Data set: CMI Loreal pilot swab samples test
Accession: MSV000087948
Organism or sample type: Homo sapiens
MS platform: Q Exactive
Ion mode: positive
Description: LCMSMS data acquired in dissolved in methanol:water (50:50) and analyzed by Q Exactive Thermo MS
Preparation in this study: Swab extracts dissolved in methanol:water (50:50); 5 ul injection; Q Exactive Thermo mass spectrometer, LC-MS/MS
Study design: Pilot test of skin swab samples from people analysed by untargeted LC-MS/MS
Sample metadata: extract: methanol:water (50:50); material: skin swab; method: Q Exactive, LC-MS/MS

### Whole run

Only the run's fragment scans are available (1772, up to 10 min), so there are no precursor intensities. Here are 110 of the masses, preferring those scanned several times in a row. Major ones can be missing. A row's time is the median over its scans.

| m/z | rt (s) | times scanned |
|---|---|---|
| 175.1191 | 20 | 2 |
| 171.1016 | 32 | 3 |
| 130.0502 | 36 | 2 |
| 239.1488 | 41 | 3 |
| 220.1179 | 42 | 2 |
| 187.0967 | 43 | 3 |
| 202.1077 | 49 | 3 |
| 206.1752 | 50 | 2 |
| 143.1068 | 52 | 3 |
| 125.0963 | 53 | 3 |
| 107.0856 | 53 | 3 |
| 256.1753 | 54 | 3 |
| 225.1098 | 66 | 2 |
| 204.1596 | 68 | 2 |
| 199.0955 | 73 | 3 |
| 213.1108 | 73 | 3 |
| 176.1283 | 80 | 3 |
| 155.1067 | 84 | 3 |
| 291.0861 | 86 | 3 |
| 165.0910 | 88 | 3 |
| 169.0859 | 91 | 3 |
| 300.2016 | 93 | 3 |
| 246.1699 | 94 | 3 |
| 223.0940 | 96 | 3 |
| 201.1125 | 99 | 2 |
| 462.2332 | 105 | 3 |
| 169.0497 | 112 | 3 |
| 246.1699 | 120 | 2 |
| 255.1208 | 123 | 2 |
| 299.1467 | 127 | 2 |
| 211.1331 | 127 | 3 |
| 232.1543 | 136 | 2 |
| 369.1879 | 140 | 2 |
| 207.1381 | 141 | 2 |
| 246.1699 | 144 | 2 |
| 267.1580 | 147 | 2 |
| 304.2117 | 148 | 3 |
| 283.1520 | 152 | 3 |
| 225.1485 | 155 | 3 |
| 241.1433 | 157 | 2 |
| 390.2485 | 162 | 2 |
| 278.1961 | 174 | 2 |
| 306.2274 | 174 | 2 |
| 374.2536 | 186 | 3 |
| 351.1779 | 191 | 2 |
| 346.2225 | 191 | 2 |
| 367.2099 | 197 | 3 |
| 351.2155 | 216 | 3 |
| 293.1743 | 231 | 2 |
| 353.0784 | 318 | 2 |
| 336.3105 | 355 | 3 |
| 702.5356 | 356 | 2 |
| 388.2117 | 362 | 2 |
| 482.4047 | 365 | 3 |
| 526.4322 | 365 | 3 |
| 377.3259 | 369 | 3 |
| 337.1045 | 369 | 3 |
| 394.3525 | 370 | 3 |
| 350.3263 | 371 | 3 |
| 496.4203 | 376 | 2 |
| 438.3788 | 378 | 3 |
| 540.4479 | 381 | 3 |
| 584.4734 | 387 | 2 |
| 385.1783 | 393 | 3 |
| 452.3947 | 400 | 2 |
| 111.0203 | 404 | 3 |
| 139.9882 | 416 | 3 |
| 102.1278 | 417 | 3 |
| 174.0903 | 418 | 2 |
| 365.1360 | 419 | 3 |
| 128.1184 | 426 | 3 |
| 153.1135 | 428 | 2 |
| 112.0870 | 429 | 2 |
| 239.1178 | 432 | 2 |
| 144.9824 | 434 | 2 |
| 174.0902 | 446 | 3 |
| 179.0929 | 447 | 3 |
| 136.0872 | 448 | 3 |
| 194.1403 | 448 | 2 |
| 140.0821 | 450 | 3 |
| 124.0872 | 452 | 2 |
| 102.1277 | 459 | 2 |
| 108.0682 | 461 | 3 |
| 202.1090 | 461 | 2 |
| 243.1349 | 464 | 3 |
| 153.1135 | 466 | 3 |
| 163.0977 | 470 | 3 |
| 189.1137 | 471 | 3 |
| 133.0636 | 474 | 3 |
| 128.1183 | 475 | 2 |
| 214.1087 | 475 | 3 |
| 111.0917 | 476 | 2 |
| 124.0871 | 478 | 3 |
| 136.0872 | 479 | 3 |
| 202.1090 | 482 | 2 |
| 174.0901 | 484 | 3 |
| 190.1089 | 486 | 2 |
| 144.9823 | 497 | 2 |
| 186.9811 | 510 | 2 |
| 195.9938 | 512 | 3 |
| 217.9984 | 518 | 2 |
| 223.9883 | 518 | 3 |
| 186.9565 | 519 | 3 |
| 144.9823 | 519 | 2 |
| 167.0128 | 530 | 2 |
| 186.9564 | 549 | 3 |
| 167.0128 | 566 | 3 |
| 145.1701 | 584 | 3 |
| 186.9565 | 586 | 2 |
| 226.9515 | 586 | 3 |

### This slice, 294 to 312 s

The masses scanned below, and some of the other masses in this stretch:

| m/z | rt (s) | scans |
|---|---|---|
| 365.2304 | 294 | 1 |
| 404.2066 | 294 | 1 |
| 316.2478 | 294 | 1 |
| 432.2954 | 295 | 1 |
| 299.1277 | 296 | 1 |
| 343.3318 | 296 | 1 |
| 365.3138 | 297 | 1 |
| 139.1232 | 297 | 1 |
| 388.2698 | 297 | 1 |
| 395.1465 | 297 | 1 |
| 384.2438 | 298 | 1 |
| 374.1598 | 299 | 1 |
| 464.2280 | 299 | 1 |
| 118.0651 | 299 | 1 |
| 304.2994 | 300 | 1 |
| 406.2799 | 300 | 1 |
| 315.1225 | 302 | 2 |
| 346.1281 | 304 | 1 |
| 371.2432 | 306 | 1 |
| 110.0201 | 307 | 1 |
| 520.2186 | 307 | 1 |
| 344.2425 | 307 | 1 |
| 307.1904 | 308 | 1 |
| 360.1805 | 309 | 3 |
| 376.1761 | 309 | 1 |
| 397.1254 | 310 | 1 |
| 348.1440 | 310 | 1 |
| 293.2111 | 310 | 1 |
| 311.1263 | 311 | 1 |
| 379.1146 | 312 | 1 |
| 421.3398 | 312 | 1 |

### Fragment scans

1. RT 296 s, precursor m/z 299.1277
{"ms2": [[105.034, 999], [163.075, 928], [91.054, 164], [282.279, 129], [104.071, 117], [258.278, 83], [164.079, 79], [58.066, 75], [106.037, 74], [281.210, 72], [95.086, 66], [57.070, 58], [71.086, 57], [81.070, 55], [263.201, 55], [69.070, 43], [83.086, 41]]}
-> Likely formula C18H18O4 ([M+H]+, ion C18H19O4+). (p = 0.95).
Peaks: m/z 57.070 C4H9+; m/z 69.070 C5H9+; m/z 71.086 C5H11+; m/z 81.070 C6H9+; m/z 83.086 C6H11+; m/z 91.054 C7H7+; m/z 95.086 C7H11+; m/z 105.034 C7H5O+; m/z 163.075 C10H11O2+

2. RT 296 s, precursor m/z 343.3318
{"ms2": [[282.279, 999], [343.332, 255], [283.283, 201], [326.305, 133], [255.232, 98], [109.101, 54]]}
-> Likely formula C20H42N2O2 ([M+H]+, ion C20H43N2O2+). (p = 0.96).
Peaks: m/z 109.101 C8H13+; m/z 255.232 C16H31O2+; m/z 282.279 C18H36NO+; m/z 326.305 C20H40NO2+; m/z 343.332 C20H43N2O2+ precursor

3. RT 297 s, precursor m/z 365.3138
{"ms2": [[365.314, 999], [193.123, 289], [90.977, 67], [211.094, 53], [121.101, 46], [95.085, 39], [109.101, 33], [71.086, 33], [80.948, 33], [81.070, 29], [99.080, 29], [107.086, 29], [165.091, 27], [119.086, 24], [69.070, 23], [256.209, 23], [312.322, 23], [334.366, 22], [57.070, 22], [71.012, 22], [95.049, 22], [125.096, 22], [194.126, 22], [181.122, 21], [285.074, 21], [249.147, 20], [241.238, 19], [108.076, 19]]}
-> Elutes with scan 2, and together they fit one molecule, C20H42N2O2, as [M+H]+ there and [M+Na]+ here. That would make the ion C20H42N2NaO2+.

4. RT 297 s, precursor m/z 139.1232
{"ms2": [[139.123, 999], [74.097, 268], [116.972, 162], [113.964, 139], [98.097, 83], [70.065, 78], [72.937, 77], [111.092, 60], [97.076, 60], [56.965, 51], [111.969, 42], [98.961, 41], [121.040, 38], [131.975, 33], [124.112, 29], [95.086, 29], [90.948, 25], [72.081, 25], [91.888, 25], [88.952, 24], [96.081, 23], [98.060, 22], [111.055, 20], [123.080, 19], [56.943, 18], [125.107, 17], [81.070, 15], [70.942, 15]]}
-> Tentative composition C8H15N2+. The call may need more than this one scan.

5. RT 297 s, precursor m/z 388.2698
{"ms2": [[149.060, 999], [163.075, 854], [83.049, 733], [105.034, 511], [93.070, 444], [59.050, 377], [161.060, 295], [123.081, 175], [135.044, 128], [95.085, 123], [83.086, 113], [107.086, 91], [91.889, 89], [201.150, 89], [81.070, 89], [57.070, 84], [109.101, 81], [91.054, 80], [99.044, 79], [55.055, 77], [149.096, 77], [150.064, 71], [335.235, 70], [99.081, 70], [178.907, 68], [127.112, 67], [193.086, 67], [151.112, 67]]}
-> Likely formula C20H34O6 ([M+NH4]+, ion C20H38NO6+). A better scan would help confirm this. (p = 0.71).
Peaks: m/z 55.055 C4H7+; m/z 57.070 C4H9+; m/z 59.050 C3H7O+; m/z 81.070 C6H9+; m/z 83.049 C5H7O+; m/z 83.086 C6H11+; m/z 91.054 C7H7+; m/z 93.070 C7H9+; m/z 95.085 C7H11+; m/z 99.044 C5H7O2+; m/z 99.081 C6H11O+; m/z 105.034 C7H5O+; m/z 107.086 C8H11+; m/z 109.101 C8H13+; m/z 123.081 C8H11O+; m/z 127.112 C8H15O+; m/z 135.044 C8H7O2+; m/z 149.060 C9H9O2+; m/z 149.096 C10H13O+; m/z 151.112 C10H15O+; m/z 161.060 C10H9O2+; m/z 163.075 C10H11O2+; m/z 193.086 C11H13O3+; m/z 201.150 C11H21O3+

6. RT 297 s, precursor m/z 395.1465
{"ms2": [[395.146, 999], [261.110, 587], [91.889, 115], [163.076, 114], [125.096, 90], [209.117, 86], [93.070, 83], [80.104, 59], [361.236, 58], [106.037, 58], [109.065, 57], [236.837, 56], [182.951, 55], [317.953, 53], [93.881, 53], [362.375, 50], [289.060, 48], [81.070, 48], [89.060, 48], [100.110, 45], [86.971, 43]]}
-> Tentative composition C21H24NaO6+. A better scan would help confirm this. (p = 0.77).
Peaks: m/z 81.070 C6H9+; m/z 93.070 C7H9+; m/z 109.065 C7H9O+; m/z 125.096 C8H13O+; m/z 163.076 C10H11O2+; m/z 209.117 C12H17O3+; m/z 261.110 C13H18NaO4+; m/z 395.146 C21H24NaO6+ precursor

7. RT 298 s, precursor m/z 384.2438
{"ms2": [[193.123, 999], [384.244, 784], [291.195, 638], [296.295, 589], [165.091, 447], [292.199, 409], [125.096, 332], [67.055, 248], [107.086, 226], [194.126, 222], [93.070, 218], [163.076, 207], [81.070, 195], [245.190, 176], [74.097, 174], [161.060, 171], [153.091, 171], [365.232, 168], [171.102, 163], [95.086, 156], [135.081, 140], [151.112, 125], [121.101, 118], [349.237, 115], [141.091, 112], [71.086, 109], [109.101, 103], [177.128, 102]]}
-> Fragments with one fitting formula: 171.102 C9H15O3+, 165.091 C10H13O2+, 153.091 C9H13O2+, 151.112 C10H15O+, 141.091 C8H13O2+, 135.081 C9H11O+, 125.096 C8H13O+, 121.101 C9H13+, 109.101 C8H13+, 107.086 C8H11+, 95.086 C7H11+, 93.070 C7H9+, 81.070 C6H9+, 74.097 C4H12N+, 71.086 C5H11+, 67.055 C5H7+. No confident formula. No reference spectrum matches.

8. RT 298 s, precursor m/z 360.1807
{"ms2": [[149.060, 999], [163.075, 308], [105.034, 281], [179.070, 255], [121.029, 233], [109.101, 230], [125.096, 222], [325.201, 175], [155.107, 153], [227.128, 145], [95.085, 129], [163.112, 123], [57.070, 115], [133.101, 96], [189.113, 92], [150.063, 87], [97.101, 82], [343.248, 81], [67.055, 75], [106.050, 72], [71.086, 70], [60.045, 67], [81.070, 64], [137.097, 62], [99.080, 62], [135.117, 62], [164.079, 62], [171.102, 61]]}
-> Tentative composition C20H26NO5+. (p = 0.60).
Peaks: m/z 57.070 C4H9+; m/z 60.045 C2H6NO+; m/z 67.055 C5H7+; m/z 71.086 C5H11+; m/z 81.070 C6H9+; m/z 95.085 C7H11+; m/z 97.101 C7H13+; m/z 99.080 C6H11O+; m/z 105.034 C7H5O+; m/z 106.050 C3H8NO3+; m/z 109.101 C8H13+; m/z 121.029 C7H5O2+; m/z 125.096 C8H13O+; m/z 133.101 C10H13+; m/z 135.117 C10H15+; m/z 137.097 C9H13O+; m/z 149.060 C9H9O2+; m/z 155.107 C9H15O2+; m/z 163.075 C10H11O2+; m/z 163.112 C11H15O+; m/z 171.102 C9H15O3+; m/z 179.070 C10H11O3+; m/z 189.113 C9H17O4+; m/z 227.128 C12H19O4+

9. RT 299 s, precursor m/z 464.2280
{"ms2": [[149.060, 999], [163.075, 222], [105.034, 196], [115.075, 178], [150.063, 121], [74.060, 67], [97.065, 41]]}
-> Likely formula C24H30O8 ([M+NH4]+, ion C24H34NO8+). (p = 0.94). Likely class: Benzene and substituted derivatives.
Possible structures for C24H30O8 [M+NH4]+ (probability): O=C(OCCOCCOCCOCCOCCOC(=O)c1ccccc1)c1ccccc1 (10%); other (90%)
Peaks: m/z 97.065 C6H9O+; m/z 105.034 C7H5O+; m/z 115.075 C6H11O2+; m/z 149.060 C9H9O2+; m/z 163.075 C10H11O2+

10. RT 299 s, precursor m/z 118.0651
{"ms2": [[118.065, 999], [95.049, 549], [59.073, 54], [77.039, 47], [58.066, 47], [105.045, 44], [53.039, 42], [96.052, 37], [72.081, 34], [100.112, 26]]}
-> Tentative composition C8H8N+.

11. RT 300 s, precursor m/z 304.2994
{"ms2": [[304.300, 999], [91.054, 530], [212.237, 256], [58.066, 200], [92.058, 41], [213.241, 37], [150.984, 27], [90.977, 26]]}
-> Tentatively Benzododecinium, CCCCCCCCCCCC[N+](C)(C)Cc1ccccc1 or a related isomer (C21H38N, [M]+). The call may need more than this one scan. (p = 0.55).
Peaks: m/z 58.066 C3H8N+; m/z 91.054 C7H7+; m/z 212.237 C14H30N+; m/z 304.300 C21H38N+ precursor

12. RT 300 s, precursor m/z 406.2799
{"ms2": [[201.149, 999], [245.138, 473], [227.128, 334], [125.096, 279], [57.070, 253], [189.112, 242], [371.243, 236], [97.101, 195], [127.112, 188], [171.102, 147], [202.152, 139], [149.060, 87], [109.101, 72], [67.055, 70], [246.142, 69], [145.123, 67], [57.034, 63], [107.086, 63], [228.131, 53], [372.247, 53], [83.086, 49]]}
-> Tentative composition C20H40NO7+.
Peaks: m/z 57.034 C3H5O+; m/z 57.070 C4H9+; m/z 67.055 C5H7+; m/z 83.086 C6H11+; m/z 97.101 C7H13+; m/z 107.086 C8H11+; m/z 109.101 C8H13+; m/z 125.096 C8H13O+; m/z 127.112 C8H15O+; m/z 145.123 C8H17O2+; m/z 149.060 C9H9O2+; m/z 171.102 C9H15O3+; m/z 189.112 C9H17O4+; m/z 201.149 C11H21O3+; m/z 245.138 C12H21O5+; m/z 371.243 C20H35O6+

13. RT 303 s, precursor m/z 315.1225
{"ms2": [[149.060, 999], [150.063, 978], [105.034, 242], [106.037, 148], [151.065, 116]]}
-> Tentative composition C18H19O5+. This ion alone may not settle the call. Much of the strong signal is not assigned to this ion.

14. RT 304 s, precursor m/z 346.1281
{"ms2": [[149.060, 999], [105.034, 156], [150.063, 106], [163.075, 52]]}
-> Likely formula C18H16O6 ([M+NH4]+, ion C18H20NO6+). (p = 0.99). Likely class: Benzene and substituted derivatives.
Peaks: m/z 105.034 C7H5O+; m/z 149.060 C9H9O2+; m/z 163.075 C10H11O2+

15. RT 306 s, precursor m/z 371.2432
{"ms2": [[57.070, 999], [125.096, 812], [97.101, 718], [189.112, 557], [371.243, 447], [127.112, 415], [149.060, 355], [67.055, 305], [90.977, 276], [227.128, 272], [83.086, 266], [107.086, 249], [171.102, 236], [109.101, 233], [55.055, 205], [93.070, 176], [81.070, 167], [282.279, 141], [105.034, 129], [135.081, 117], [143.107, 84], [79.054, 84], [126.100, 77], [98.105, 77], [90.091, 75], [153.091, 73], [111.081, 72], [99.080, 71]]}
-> Tentative composition C20H35O6+. (p = 0.88).
Peaks: m/z 55.055 C4H7+; m/z 57.070 C4H9+; m/z 67.055 C5H7+; m/z 79.054 C6H7+; m/z 81.070 C6H9+; m/z 83.086 C6H11+; m/z 93.070 C7H9+; m/z 97.101 C7H13+; m/z 99.080 C6H11O+; m/z 105.034 C7H5O+; m/z 107.086 C8H11+; m/z 109.101 C8H13+; m/z 111.081 C7H11O+; m/z 125.096 C8H13O+; m/z 127.112 C8H15O+; m/z 135.081 C9H11O+; m/z 143.107 C8H15O2+; m/z 149.060 C9H9O2+; m/z 153.091 C9H13O2+; m/z 171.102 C9H15O3+; m/z 189.112 C9H17O4+; m/z 227.128 C12H19O4+; m/z 371.243 C20H35O6+ precursor

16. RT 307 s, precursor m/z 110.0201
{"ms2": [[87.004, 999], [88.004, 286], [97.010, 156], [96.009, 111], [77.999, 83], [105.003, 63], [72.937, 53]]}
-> Reads as inorganic or metal-containing ion. (p = 0.91)

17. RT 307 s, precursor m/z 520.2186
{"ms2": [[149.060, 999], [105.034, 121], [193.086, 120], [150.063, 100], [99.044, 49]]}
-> Likely formula C26H30O10 ([M+NH4]+, ion C26H34NO10+). (p = 0.97). Likely class: Benzene and substituted derivatives.
Possible structures for C26H30O10 [M+NH4]+ (probability): O=C(CCC(=O)OCCOCCOC(=O)c1ccccc1)OCCOCCOC(=O)c1ccccc1 (in silico) (23%); other (77%)
Peaks: m/z 99.044 C5H7O2+; m/z 105.034 C7H5O+; m/z 149.060 C9H9O2+; m/z 193.086 C11H13O3+

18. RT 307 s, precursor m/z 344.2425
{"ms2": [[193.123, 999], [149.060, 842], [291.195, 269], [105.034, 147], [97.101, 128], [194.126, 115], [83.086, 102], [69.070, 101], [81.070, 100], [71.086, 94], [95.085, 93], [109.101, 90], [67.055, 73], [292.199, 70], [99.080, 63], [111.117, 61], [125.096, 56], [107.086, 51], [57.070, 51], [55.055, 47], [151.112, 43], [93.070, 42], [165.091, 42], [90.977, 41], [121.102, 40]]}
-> Tentative composition C18H34NO5+. (p = 0.63).
Peaks: m/z 55.055 C4H7+; m/z 57.070 C4H9+; m/z 67.055 C5H7+; m/z 69.070 C5H9+; m/z 71.086 C5H11+; m/z 81.070 C6H9+; m/z 83.086 C6H11+; m/z 93.070 C7H9+; m/z 95.085 C7H11+; m/z 97.101 C7H13+; m/z 99.080 C6H11O+; m/z 105.034 C7H5O+; m/z 107.086 C8H11+; m/z 109.101 C8H13+; m/z 111.117 C8H15+; m/z 121.102 C9H13+; m/z 125.096 C8H13O+; m/z 149.060 C9H9O2+; m/z 151.112 C10H15O+; m/z 165.091 C10H13O2+; m/z 291.195 C18H27O3+

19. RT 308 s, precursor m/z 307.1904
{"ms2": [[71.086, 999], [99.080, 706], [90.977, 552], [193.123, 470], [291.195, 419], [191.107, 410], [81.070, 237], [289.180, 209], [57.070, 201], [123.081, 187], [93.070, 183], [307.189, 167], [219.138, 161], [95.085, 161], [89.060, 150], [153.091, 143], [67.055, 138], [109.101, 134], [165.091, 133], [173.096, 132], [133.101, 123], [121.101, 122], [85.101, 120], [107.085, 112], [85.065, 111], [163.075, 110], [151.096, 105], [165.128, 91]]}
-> The ion is C18H27O4+. A better scan would help confirm this. (p = 0.93).
Peaks: m/z 57.070 C4H9+; m/z 67.055 C5H7+; m/z 71.086 C5H11+; m/z 81.070 C6H9+; m/z 85.065 C5H9O+; m/z 85.101 C6H13+; m/z 93.070 C7H9+; m/z 95.085 C7H11+; m/z 99.080 C6H11O+; m/z 107.085 C8H11+; m/z 109.101 C8H13+; m/z 121.101 C9H13+; m/z 123.081 C8H11O+; m/z 133.101 C10H13+; m/z 151.096 C6H15O4+; m/z 153.091 C9H13O2+; m/z 163.075 C10H11O2+; m/z 165.091 C10H13O2+; m/z 165.128 C11H17O+; m/z 173.096 C12H13O+; m/z 191.107 C12H15O2+; m/z 193.123 C12H17O2+; m/z 219.138 C14H19O2+; m/z 289.180 C18H25O3+; m/z 307.189 C18H27O4+ precursor

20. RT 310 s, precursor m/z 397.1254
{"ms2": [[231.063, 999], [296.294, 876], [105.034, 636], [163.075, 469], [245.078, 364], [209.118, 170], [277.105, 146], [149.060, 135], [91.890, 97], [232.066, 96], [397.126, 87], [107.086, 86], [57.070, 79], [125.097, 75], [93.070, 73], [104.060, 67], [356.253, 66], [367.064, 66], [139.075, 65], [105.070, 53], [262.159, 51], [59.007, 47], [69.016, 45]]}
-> Tentative composition C20H22NaO7+. A better scan would help confirm this. (p = 0.80).
Peaks: m/z 57.070 C4H9+; m/z 93.070 C7H9+; m/z 105.034 C7H5O+; m/z 105.070 C8H9+; m/z 107.086 C8H11+; m/z 125.097 C8H13O+; m/z 139.075 C8H11O2+; m/z 149.060 C9H9O2+; m/z 163.075 C10H11O2+; m/z 209.118 C12H17O3+; m/z 231.063 C11H12NaO4+; m/z 245.078 C12H14NaO4+; m/z 277.105 C13H18NaO5+; m/z 397.126 C20H22NaO7+ precursor

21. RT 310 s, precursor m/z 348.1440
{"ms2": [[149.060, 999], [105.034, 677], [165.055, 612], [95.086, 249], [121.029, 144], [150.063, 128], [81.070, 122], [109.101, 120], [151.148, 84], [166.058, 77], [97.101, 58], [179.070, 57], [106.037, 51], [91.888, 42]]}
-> Likely formula C18H18O6 ([M+NH4]+, ion C18H22NO6+). (p = 0.95). Likely class: Benzene and substituted derivatives.
Peaks: m/z 81.070 C6H9+; m/z 95.086 C7H11+; m/z 97.101 C7H13+; m/z 105.034 C7H5O+; m/z 109.101 C8H13+; m/z 121.029 C7H5O2+; m/z 149.060 C9H9O2+; m/z 165.055 C9H9O3+; m/z 179.070 C10H11O3+

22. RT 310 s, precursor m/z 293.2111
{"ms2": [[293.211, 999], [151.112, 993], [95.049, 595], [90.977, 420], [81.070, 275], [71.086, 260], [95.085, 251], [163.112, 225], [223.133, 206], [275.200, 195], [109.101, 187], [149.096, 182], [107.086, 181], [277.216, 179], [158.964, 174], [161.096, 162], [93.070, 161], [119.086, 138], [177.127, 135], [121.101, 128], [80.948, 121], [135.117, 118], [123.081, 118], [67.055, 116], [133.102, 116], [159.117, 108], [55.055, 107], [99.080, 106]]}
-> The ion is C18H29O3+. (p = 1.00).
Peaks: m/z 55.055 C4H7+; m/z 67.055 C5H7+; m/z 71.086 C5H11+; m/z 81.070 C6H9+; m/z 93.070 C7H9+; m/z 95.049 C6H7O+; m/z 95.085 C7H11+; m/z 99.080 C6H11O+; m/z 107.086 C8H11+; m/z 109.101 C8H13+; m/z 119.086 C9H11+; m/z 121.101 C9H13+; m/z 123.081 C8H11O+; m/z 133.102 C10H13+; m/z 135.117 C10H15+; m/z 149.096 C10H13O+; m/z 151.112 C10H15O+; m/z 159.117 C12H15+; m/z 161.096 C11H13O+; m/z 163.112 C11H15O+; m/z 177.127 C12H17O+; m/z 223.133 C13H19O3+; m/z 275.200 C18H27O2+; m/z 293.211 C18H29O3+ precursor

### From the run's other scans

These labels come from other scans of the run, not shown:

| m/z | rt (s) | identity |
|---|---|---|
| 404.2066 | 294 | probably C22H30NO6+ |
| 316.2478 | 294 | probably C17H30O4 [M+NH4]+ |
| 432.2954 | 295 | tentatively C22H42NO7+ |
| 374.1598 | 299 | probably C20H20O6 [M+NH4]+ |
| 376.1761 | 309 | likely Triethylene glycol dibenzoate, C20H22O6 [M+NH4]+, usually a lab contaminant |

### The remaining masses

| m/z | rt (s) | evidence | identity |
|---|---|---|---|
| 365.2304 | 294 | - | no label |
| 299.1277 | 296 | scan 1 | probably C18H18O4 [M+H]+ |
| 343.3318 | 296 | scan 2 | probably C20H42N2O2 [M+H]+ |
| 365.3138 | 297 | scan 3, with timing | probably [M+Na]+ of the molecule that gives 343.3318 (C20H42N2O2) |
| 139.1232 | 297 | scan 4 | tentatively C8H15N2+ |
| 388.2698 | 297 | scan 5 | probably C20H34O6 [M+NH4]+ |
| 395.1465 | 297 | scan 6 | tentatively C21H24NaO6+ |
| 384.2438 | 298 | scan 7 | no label |
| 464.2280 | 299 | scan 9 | probably C24H30O8 [M+NH4]+ |
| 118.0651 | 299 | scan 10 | tentatively C8H8N+ |
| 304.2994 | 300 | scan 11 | tentatively Benzododecinium or an isomer, C21H38N [M]+, usually a lab contaminant |
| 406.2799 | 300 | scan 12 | tentatively C20H40NO7+ |
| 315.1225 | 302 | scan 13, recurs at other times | tentatively C18H19O5+ (the spectrum may be mixed) (perhaps background, or a peak's tail) |
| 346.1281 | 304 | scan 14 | probably C18H16O6 [M+NH4]+ |
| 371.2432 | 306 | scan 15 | tentatively C20H35O6+ |
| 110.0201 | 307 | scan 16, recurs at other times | probably an inorganic or metal-containing ion (perhaps background, or a peak's tail) |
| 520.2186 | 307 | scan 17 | probably C26H30O10 [M+NH4]+ |
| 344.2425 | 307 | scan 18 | tentatively C18H34NO5+ |
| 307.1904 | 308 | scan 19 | probably C18H27O4+ |
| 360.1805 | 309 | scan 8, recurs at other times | tentatively C20H26NO5+ (perhaps background, or a peak's tail) |
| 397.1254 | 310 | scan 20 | tentatively C20H22NaO7+ |
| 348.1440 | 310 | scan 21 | probably C18H18O6 [M+NH4]+ |
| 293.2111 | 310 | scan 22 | C18H29O3+ |
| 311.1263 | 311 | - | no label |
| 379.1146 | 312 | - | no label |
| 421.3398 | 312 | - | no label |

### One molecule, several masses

- At 296 s, 2 masses probably come from one molecule, C20H42N2O2: 343.3318 [M+H]+ and 365.3138 [M+Na]+.